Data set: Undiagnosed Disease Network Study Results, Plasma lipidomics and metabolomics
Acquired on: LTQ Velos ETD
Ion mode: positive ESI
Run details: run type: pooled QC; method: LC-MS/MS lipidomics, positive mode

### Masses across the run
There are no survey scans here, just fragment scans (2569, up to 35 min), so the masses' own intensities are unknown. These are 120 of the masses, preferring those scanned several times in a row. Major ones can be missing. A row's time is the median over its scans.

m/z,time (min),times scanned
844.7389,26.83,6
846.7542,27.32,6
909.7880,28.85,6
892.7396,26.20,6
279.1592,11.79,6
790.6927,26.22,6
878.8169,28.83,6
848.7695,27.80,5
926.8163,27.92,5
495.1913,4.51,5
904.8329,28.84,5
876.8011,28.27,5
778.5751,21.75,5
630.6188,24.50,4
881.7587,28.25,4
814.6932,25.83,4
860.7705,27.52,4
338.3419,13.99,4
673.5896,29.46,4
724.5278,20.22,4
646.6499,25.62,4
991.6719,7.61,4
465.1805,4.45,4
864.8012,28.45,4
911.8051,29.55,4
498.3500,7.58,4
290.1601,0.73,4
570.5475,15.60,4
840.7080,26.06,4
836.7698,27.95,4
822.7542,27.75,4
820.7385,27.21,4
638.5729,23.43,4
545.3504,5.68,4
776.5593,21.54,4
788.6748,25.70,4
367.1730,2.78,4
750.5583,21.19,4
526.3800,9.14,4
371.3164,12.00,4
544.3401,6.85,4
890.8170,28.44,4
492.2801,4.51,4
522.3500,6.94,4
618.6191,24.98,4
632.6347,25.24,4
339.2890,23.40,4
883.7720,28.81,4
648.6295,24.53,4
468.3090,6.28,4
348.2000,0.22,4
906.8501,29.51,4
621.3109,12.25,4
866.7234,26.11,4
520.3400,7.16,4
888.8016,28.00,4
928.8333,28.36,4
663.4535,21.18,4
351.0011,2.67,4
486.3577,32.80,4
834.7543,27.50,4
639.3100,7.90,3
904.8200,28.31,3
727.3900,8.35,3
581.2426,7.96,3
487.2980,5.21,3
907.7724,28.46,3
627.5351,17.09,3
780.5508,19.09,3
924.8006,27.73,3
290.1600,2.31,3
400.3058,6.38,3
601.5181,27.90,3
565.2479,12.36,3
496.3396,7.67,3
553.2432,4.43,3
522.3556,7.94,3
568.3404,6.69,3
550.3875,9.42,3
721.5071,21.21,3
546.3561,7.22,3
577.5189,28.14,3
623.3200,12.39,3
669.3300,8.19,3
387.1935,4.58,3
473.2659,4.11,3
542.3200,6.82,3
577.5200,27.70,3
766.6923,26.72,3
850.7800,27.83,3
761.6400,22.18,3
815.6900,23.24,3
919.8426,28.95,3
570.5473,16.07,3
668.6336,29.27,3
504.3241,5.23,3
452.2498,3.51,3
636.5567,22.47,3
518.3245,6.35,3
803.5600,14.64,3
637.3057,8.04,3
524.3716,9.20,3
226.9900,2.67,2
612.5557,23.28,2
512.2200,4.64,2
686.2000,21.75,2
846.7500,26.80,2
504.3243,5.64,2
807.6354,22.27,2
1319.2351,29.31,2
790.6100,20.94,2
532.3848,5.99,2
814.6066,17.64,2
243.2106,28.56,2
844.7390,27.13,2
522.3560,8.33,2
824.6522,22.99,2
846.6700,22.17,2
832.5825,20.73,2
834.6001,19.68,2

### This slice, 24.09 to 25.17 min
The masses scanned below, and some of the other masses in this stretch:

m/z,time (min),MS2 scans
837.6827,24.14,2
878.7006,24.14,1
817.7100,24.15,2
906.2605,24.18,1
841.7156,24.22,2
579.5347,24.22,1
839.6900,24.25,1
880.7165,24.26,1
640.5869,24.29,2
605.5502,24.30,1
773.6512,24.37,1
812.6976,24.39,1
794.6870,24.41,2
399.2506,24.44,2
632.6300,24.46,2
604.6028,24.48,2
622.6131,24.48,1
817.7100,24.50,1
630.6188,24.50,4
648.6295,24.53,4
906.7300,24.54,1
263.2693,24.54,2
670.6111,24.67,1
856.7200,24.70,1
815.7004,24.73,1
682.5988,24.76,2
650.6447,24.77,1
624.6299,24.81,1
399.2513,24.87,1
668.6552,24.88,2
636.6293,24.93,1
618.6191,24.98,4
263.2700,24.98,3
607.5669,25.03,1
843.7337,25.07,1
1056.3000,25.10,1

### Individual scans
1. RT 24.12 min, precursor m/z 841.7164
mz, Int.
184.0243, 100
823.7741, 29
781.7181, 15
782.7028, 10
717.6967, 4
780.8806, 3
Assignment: Best ion formula, uncertain: C49H98N2O6P+. This scan alone may not settle the call.

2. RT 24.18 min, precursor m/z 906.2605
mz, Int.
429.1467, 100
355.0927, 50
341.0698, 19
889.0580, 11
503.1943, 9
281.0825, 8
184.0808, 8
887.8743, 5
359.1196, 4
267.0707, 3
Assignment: Likely siloxane background ion. This scan alone may not settle the call.

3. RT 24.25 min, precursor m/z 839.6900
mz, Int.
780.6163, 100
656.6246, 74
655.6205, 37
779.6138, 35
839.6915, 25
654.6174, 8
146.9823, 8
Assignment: Tentatively the lipid SM 42:1;O2 (C47H95N2O6P, [M+Na]+). What was isolated is the M+2 isotope of that ion.

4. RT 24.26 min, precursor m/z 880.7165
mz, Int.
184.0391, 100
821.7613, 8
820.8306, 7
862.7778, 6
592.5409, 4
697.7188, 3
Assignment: Likely the lipid PC O-44:4 (C52H98NO7P, [M+H]+). This scan alone may not settle the call.
Peak formulas, by exact mass:
- m/z 592.5409 C34H75NO4P+
- m/z 184.0391 C11H6NO2+

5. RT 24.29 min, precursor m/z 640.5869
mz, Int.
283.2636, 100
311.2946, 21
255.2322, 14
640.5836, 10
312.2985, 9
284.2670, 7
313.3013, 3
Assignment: Best ion formula, uncertain: C39H78NO5+.
Peak formulas, by exact mass:
- m/z 640.5836 C39H78NO5+ precursor
- m/z 311.2946 C20H39O2+
- m/z 283.2636 C18H35O2+
- m/z 255.2322 C16H31O2+

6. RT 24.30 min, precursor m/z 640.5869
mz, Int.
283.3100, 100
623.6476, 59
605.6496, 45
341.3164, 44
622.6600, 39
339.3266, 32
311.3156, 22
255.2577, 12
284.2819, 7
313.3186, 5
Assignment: Best ion formula, uncertain: C39H78NO5+. Some main peaks are unassigned, so the spectrum may be mixed.

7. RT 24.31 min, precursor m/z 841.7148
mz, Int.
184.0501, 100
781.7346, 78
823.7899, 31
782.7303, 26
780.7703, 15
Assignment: Tentatively the lipid SM 44:1;O3 (C49H99N2O7P, [M+H-H2O]+).

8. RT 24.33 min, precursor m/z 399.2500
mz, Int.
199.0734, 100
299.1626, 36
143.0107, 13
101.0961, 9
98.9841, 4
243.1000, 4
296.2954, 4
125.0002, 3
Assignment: C18H39O7P, seen as [M+H]+. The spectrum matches Tri(butoxyethyl)phosphate, O(CCCC)CCOP(=O)(OCCOCCCC)OCCOCCCC (MSI level 2).
Peak formulas, by exact mass:
- m/z 299.1626 C12H28O6P+ (C6H12O lost)
- m/z 243.1000 C8H20O6P+ (C10H20O lost)
- m/z 199.0734 C6H16O5P+
- m/z 143.0107 C2H8O5P+
- m/z 125.0002 C2H6O4P+
- m/z 101.0961 C6H13O+
- m/z 98.9841 H4O4P+

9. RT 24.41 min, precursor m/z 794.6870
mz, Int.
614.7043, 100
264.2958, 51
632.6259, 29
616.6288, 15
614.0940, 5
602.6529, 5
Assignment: Best ion formula, uncertain: C48H92NO7+. Some main peaks are unassigned, so the spectrum may be mixed.

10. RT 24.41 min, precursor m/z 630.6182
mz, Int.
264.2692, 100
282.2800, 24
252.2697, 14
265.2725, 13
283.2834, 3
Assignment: Level 3: Cer 18:1;O2/24:1 | C42H81NO3 | [M+H-H2O]+. Double-bond positions are not determined.
Peak formulas, by exact mass:
- m/z 282.2800 C18H36NO+
- m/z 264.2692 C18H34N+
- m/z 252.2697 C17H34N+

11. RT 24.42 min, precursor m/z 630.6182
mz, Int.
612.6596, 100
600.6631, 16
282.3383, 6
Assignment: Likely inorganic or metal-containing ion.

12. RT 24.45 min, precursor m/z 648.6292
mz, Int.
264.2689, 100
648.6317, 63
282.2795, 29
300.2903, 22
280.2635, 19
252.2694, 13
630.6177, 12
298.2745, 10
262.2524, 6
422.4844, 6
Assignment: Comes out with scan 10, and the two masses fit one molecule, C42H81NO3, as [M+H-H2O]+ there and [M+H]+ here. Fragments are those of a ceramide. Mass fits Cer 18:1;O2/24:1, C42H81NO3, as [M+H]+.
Peak formulas, by exact mass:
- m/z 648.6317 C42H82NO3+ precursor
- m/z 630.6177 C42H80NO2+ (H2O lost)
- m/z 300.2903 C18H38NO2+
- m/z 298.2745 C18H36NO2+
- m/z 282.2795 C18H36NO+
- m/z 280.2635 C18H34NO+
- m/z 264.2689 C18H34N+
- m/z 262.2524 C18H32N+
- m/z 252.2694 C17H34N+

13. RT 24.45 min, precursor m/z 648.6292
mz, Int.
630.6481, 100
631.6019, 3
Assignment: Elutes with scan 10, and the two masses fit one molecule, C42H81NO3, as [M+H-H2O]+ there and [M+H]+ here. So this ion is probably C42H82NO3+.

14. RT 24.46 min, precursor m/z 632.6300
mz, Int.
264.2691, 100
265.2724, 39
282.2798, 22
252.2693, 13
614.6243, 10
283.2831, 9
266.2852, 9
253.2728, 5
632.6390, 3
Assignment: C42H82NO2+; most likely C42H83NO3 as [M+H-H2O]+. No structure assigned.
Peak formulas, by exact mass:
- m/z 632.6390 C42H82NO2+ precursor
- m/z 614.6243 C42H80NO+ (H2O lost)
- m/z 282.2798 C18H36NO+
- m/z 266.2852 C18H36N+
- m/z 264.2691 C18H34N+
- m/z 252.2693 C17H34N+

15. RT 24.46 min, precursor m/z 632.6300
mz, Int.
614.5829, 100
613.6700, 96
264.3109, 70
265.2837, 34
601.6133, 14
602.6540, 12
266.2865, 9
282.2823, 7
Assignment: Likely inorganic or metal-containing ion. This scan alone may not settle the call.

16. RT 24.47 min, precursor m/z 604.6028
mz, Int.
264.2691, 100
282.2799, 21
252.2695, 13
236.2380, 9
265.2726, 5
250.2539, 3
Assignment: Fragments are those of a ceramide. Mass fits Cer 18:1;O2/22:0, C40H79NO3, as [M+H-H2O]+.
Peak formulas, by exact mass:
- m/z 282.2799 C18H36NO+
- m/z 264.2691 C18H34N+
- m/z 252.2695 C17H34N+
- m/z 236.2380 C16H30N+

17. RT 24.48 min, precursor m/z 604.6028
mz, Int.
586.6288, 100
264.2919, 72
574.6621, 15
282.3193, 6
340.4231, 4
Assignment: Best ion formula, uncertain: C40H78NO2+. This scan alone may not settle the call. Some main peaks are unassigned, so the spectrum may be mixed.

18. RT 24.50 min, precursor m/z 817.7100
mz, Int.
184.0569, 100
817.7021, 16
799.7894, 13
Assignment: Best ion formula, uncertain: C47H96N2O6P+. What was isolated is the M+2 isotope of that ion.

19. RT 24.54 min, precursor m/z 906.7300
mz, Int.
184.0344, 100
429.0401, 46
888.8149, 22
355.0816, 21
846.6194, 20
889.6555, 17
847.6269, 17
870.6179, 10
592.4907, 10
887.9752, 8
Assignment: Best ion formula, uncertain: C54H101NO7P+. This scan alone may not settle the call.

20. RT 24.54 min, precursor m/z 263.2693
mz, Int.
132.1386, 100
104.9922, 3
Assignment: Best ion formula, uncertain: C14H35N2O2+.
Peak formulas, by exact mass:
- m/z 132.1386 C7H18NO+ (C7H17NO lost)

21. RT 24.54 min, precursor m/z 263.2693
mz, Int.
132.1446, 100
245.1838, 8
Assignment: Best ion formula, uncertain: C14H35N2O2+. This scan alone may not settle the call. Some main peaks are unassigned, so the spectrum may be mixed.

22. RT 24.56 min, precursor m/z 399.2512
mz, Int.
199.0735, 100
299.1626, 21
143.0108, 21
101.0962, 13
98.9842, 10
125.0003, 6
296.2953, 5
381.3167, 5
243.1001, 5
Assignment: Level 3: C18H39O7P | [M+H]+ | Tri(butoxyethyl)phosphate or isomer | CCCCOCCOP(=O)(OCCOCCCC)OCCOCCCC.
Peak formulas, by exact mass:
- m/z 299.1626 C12H28O6P+ (C6H12O lost)
- m/z 243.1001 C8H20O6P+ (C10H20O lost)
- m/z 199.0735 C6H16O5P+
- m/z 143.0108 C2H8O5P+
- m/z 125.0003 C2H6O4P+
- m/z 101.0962 C6H13O+
- m/z 98.9842 H4O4P+

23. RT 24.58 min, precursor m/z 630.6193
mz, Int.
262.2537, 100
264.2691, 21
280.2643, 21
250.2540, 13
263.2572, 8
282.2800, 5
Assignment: Ion formula C42H80NO2+; adduct and structure open.
Peak formulas, by exact mass:
- m/z 282.2800 C18H36NO+
- m/z 280.2643 C18H34NO+
- m/z 264.2691 C18H34N+
- m/z 262.2537 C18H32N+
- m/z 250.2540 C17H32N+

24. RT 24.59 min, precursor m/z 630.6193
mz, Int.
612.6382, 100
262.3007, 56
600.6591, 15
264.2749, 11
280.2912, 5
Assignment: Best ion formula, uncertain: C42H80NO2+. This ion alone may not settle the call. Some main peaks are unassigned, so the spectrum may be mixed.

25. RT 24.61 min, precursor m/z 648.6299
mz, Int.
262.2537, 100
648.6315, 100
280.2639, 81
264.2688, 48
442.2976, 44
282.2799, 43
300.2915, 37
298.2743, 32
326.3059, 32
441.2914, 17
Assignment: Appears at about the same time as scan 10, and the two masses fit one molecule, C42H81NO3, as [M+H-H2O]+ there and [M+H]+ here. [M+H]+ of Cer 42:2;O2, C42H81NO3 (rule-based lipid annotation). Only the total of carbons and double bonds is known.
Peak formulas, by exact mass:
- m/z 648.6315 C42H82NO3+ precursor
- m/z 326.3059 C20H40NO2+
- m/z 300.2915 C18H38NO2+
- m/z 298.2743 C18H36NO2+
- m/z 282.2799 C18H36NO+
- m/z 280.2639 C18H34NO+
- m/z 264.2688 C18H34N+
- m/z 262.2537 C18H32N+

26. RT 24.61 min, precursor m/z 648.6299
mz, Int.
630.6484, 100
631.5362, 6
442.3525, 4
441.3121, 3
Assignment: Comes out with scan 10, and together they fit one molecule, C42H81NO3, as [M+H-H2O]+ there and [M+H]+ here. That would make the ion C42H82NO3+.

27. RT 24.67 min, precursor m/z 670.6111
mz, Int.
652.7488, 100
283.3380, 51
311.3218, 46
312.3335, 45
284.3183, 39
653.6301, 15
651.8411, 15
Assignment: Best ion formula, uncertain: C42H81NNaO3+. This ion alone may not settle the call.

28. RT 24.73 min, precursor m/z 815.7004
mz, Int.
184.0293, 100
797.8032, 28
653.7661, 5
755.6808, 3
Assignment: Tentatively the lipid SM 42:1;O2 (C47H95N2O6P, [M+H]+). This scan alone may not settle the call.
Peak formulas, by exact mass:
- m/z 184.0293 C8H9O3P+•

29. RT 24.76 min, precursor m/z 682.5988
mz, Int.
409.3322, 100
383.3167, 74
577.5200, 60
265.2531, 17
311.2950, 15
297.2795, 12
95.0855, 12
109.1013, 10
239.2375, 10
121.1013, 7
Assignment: C41H80NO6+; most likely C41H76O6 as [M+NH4]+. No structure assigned.
Peak formulas, by exact mass:
- m/z 577.5200 C37H69O4+ (C4H11NO2 lost)
- m/z 409.3322 C25H45O4+
- m/z 383.3167 C23H43O4+
- m/z 311.2950 C20H39O2+
- m/z 297.2795 C19H37O2+
- m/z 265.2531 C18H33O+
- m/z 239.2375 C16H31O+
- m/z 121.1013 C9H13+
- m/z 109.1013 C8H13+
- m/z 95.0855 C7H11+

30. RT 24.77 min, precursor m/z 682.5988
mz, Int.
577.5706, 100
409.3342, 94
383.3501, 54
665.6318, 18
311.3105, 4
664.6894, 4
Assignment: Best ion formula, uncertain: C41H80NO6+. This scan alone may not settle the call.

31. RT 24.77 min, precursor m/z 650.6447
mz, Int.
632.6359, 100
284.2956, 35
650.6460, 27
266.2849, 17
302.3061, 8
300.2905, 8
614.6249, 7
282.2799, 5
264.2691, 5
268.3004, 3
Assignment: Tentatively the lipid Cer 42:1;O2 (C42H83NO3, [M+H]+).
Peak formulas, by exact mass:
- m/z 650.6460 C42H84NO3+ precursor
- m/z 632.6359 C42H82NO2+ (H2O lost)
- m/z 614.6249 C42H80NO+ (2 H2O lost)
- m/z 302.3061 C18H40NO2+
- m/z 300.2905 C18H38NO2+
- m/z 284.2956 C18H38NO+
- m/z 282.2799 C18H36NO+
- m/z 266.2849 C18H36N+
- m/z 264.2691 C18H34N+

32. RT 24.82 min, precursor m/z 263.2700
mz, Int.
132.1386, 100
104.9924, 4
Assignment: Best ion formula, uncertain: C14H35N2O2+.
Peak formulas, by exact mass:
- m/z 132.1386 C7H18NO+ (C7H17NO lost)

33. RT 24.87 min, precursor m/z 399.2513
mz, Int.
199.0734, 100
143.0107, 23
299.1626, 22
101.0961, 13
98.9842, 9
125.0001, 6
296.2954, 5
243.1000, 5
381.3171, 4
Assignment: C18H39O7P, [M+H]+: Tri(butoxyethyl)phosphate or an isomer (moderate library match). CCCCOCCOP(=O)(OCCOCCCC)OCCOCCCC.
Peak formulas, by exact mass:
- m/z 299.1626 C12H28O6P+ (C6H12O lost)
- m/z 243.1000 C8H20O6P+ (C10H20O lost)
- m/z 199.0734 C6H16O5P+
- m/z 143.0107 C2H8O5P+
- m/z 125.0001 C2H6O4P+

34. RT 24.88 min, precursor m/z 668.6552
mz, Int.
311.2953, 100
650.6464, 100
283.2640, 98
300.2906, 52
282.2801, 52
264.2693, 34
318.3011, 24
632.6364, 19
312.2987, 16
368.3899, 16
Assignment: Likely the lipid Cer 42:0;O3 (C42H85NO4, [M+H]+).
Peak formulas, by exact mass:
- m/z 650.6464 C42H84NO3+ (H2O lost)
- m/z 632.6364 C42H82NO2+ (2 H2O lost)
- m/z 368.3899 C24H50NO+
- m/z 318.3011 C18H40NO3+
- m/z 311.2953 C20H39O2+
- m/z 300.2906 C18H38NO2+
- m/z 283.2640 C18H35O2+
- m/z 282.2801 C18H36NO+
- m/z 264.2693 C18H34N+

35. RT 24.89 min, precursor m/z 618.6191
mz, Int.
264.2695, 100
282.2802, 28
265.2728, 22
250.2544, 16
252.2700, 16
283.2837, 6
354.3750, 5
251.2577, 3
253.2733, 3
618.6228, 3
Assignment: The fragments point to ceramide: Cer 18:1;O2/23:0, C41H81NO3, [M+H-H2O]+.
Peak formulas, by exact mass:
- m/z 618.6228 C41H80NO2+ precursor
- m/z 354.3750 C23H48NO+
- m/z 282.2802 C18H36NO+
- m/z 264.2695 C18H34N+
- m/z 252.2700 C17H34N+
- m/z 250.2544 C17H32N+

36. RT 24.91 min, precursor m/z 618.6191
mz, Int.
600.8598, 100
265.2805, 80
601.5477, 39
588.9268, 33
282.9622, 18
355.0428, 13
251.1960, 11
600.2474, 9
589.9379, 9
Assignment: Ion formula C41H80NO2+; adduct and structure open. This scan alone may not settle the call. Some main peaks are unassigned, so the spectrum may be mixed.

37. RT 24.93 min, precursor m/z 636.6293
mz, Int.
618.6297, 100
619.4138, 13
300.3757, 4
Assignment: Ion formula C41H82NO3+; adduct and structure open. This scan alone may not settle the call. Some main peaks are unassigned, so the spectrum may be mixed.

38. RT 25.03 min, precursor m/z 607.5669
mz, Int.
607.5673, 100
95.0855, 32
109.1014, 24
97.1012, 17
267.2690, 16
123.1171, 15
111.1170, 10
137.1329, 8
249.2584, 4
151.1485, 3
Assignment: Ion formula C39H75O4+; adduct and structure open.
Peak formulas, by exact mass:
- m/z 607.5673 C39H75O4+ precursor
- m/z 267.2690 C18H35O+
- m/z 249.2584 C18H33+
- m/z 151.1485 C11H19+
- m/z 137.1329 C10H17+
- m/z 123.1171 C9H15+
- m/z 111.1170 C8H15+
- m/z 109.1014 C8H13+
- m/z 97.1012 C7H13+
- m/z 95.0855 C7H11+

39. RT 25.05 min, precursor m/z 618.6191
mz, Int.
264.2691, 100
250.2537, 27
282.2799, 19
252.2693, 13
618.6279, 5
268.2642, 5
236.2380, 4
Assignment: Cer 18:1;O2/23:0, C41H81NO3, [M+H-H2O]+; ceramide by its class-specific fragments.
Peak formulas, by exact mass:
- m/z 282.2799 C18H36NO+
- m/z 268.2642 C17H34NO+
- m/z 264.2691 C18H34N+
- m/z 252.2693 C17H34N+
- m/z 250.2537 C17H32N+

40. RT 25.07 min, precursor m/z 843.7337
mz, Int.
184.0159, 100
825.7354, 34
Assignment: Likely the lipid SM 44:1;O2 (C49H99N2O6P, [M+H]+). This scan alone may not settle the call.
Peak formulas, by exact mass:
- m/z 184.0159 C7H7NO3P+

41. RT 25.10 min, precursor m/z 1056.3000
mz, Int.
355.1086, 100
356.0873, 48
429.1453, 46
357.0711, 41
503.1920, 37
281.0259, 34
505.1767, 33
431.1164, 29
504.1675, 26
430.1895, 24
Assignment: Likely siloxane background ion. This scan alone may not settle the call.

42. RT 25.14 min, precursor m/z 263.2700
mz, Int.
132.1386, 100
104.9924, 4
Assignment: Best ion formula, uncertain: C14H35N2O2+.
Peak formulas, by exact mass:
- m/z 132.1386 C7H18NO+ (C7H17NO lost)

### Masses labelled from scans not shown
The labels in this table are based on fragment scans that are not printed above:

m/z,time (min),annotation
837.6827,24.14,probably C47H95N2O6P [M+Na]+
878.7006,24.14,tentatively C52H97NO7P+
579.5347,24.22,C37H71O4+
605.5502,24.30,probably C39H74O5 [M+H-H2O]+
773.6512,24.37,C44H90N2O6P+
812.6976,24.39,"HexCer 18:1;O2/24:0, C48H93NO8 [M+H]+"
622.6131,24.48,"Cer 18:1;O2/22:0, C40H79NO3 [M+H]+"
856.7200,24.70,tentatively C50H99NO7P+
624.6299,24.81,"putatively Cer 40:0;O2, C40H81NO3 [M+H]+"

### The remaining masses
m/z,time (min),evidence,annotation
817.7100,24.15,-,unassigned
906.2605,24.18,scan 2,probably a siloxane background ion
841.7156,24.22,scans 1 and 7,"tentatively SM 44:1;O3, C49H99N2O7P [M+H-H2O]+"
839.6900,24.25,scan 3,perhaps an isotope peak of C47H95N2NaO6P+
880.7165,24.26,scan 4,"likely PC O-44:4, C52H98NO7P [M+H]+"
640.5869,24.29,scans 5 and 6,tentatively C39H78NO5+
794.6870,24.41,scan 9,tentatively C48H92NO7+ (the spectrum may be mixed)
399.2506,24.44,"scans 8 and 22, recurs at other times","putatively Tri(butoxyethyl)phosphate, C18H39O7P [M+H]+, usually a lab contaminant (perhaps background, or a peak's tail)"
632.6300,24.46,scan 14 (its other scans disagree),probably C42H83NO3 [M+H-H2O]+
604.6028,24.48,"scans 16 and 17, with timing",probably [M+H-H2O]+ of the molecule that gives 622.6131 (Cer 18:1;O2/22:0)
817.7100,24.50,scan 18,perhaps an isotope peak of C47H96N2O6P+
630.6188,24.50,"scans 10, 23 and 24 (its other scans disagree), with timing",probably [M+H-H2O]+ of the molecule that gives 648.6295 (Cer 18:1;O2/24:1)
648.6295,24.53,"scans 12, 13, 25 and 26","Cer 18:1;O2/24:1, C42H81NO3 [M+H]+"
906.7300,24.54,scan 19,tentatively C54H101NO7P+
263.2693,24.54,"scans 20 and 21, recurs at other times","tentatively C14H35N2O2+ (perhaps background, or a peak's tail)"
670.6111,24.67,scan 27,tentatively C42H81NNaO3+
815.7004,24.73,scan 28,"tentatively SM 42:1;O2, C47H95N2O6P [M+H]+"
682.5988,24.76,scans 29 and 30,probably C41H76O6 [M+NH4]+
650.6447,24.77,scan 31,"tentatively Cer 42:1;O2, C42H83NO3 [M+H]+"
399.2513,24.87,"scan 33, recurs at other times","tentatively Tri(butoxyethyl)phosphate or an isomer, C18H39O7P [M+H]+, usually a lab contaminant (perhaps background, or a peak's tail)"
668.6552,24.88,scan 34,"likely Cer 42:0;O3, C42H85NO4 [M+H]+"
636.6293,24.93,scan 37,probably C41H82NO3+ (the spectrum may be mixed)
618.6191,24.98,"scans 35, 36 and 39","Cer 18:1;O2/23:0, C41H81NO3 [M+H-H2O]+"
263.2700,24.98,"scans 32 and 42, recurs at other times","tentatively C14H35N2O2+ (perhaps background, or a peak's tail)"
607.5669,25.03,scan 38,C39H75O4+
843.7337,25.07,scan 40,"likely SM 44:1;O2, C49H99N2O6P [M+H]+"
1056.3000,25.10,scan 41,probably a siloxane background ion

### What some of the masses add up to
- At 24.48 min, 2 masses probably come from one molecule, Cer 18:1;O2/22:0 (C40H79NO3): 622.6131 [M+H]+ and 604.6028 [M+H-H2O]+.
- At 24.53 min, 2 masses probably come from one molecule, Cer 18:1;O2/24:1 (C42H81NO3): 648.6295 [M+H]+ and 630.6188 [M+H-H2O]+.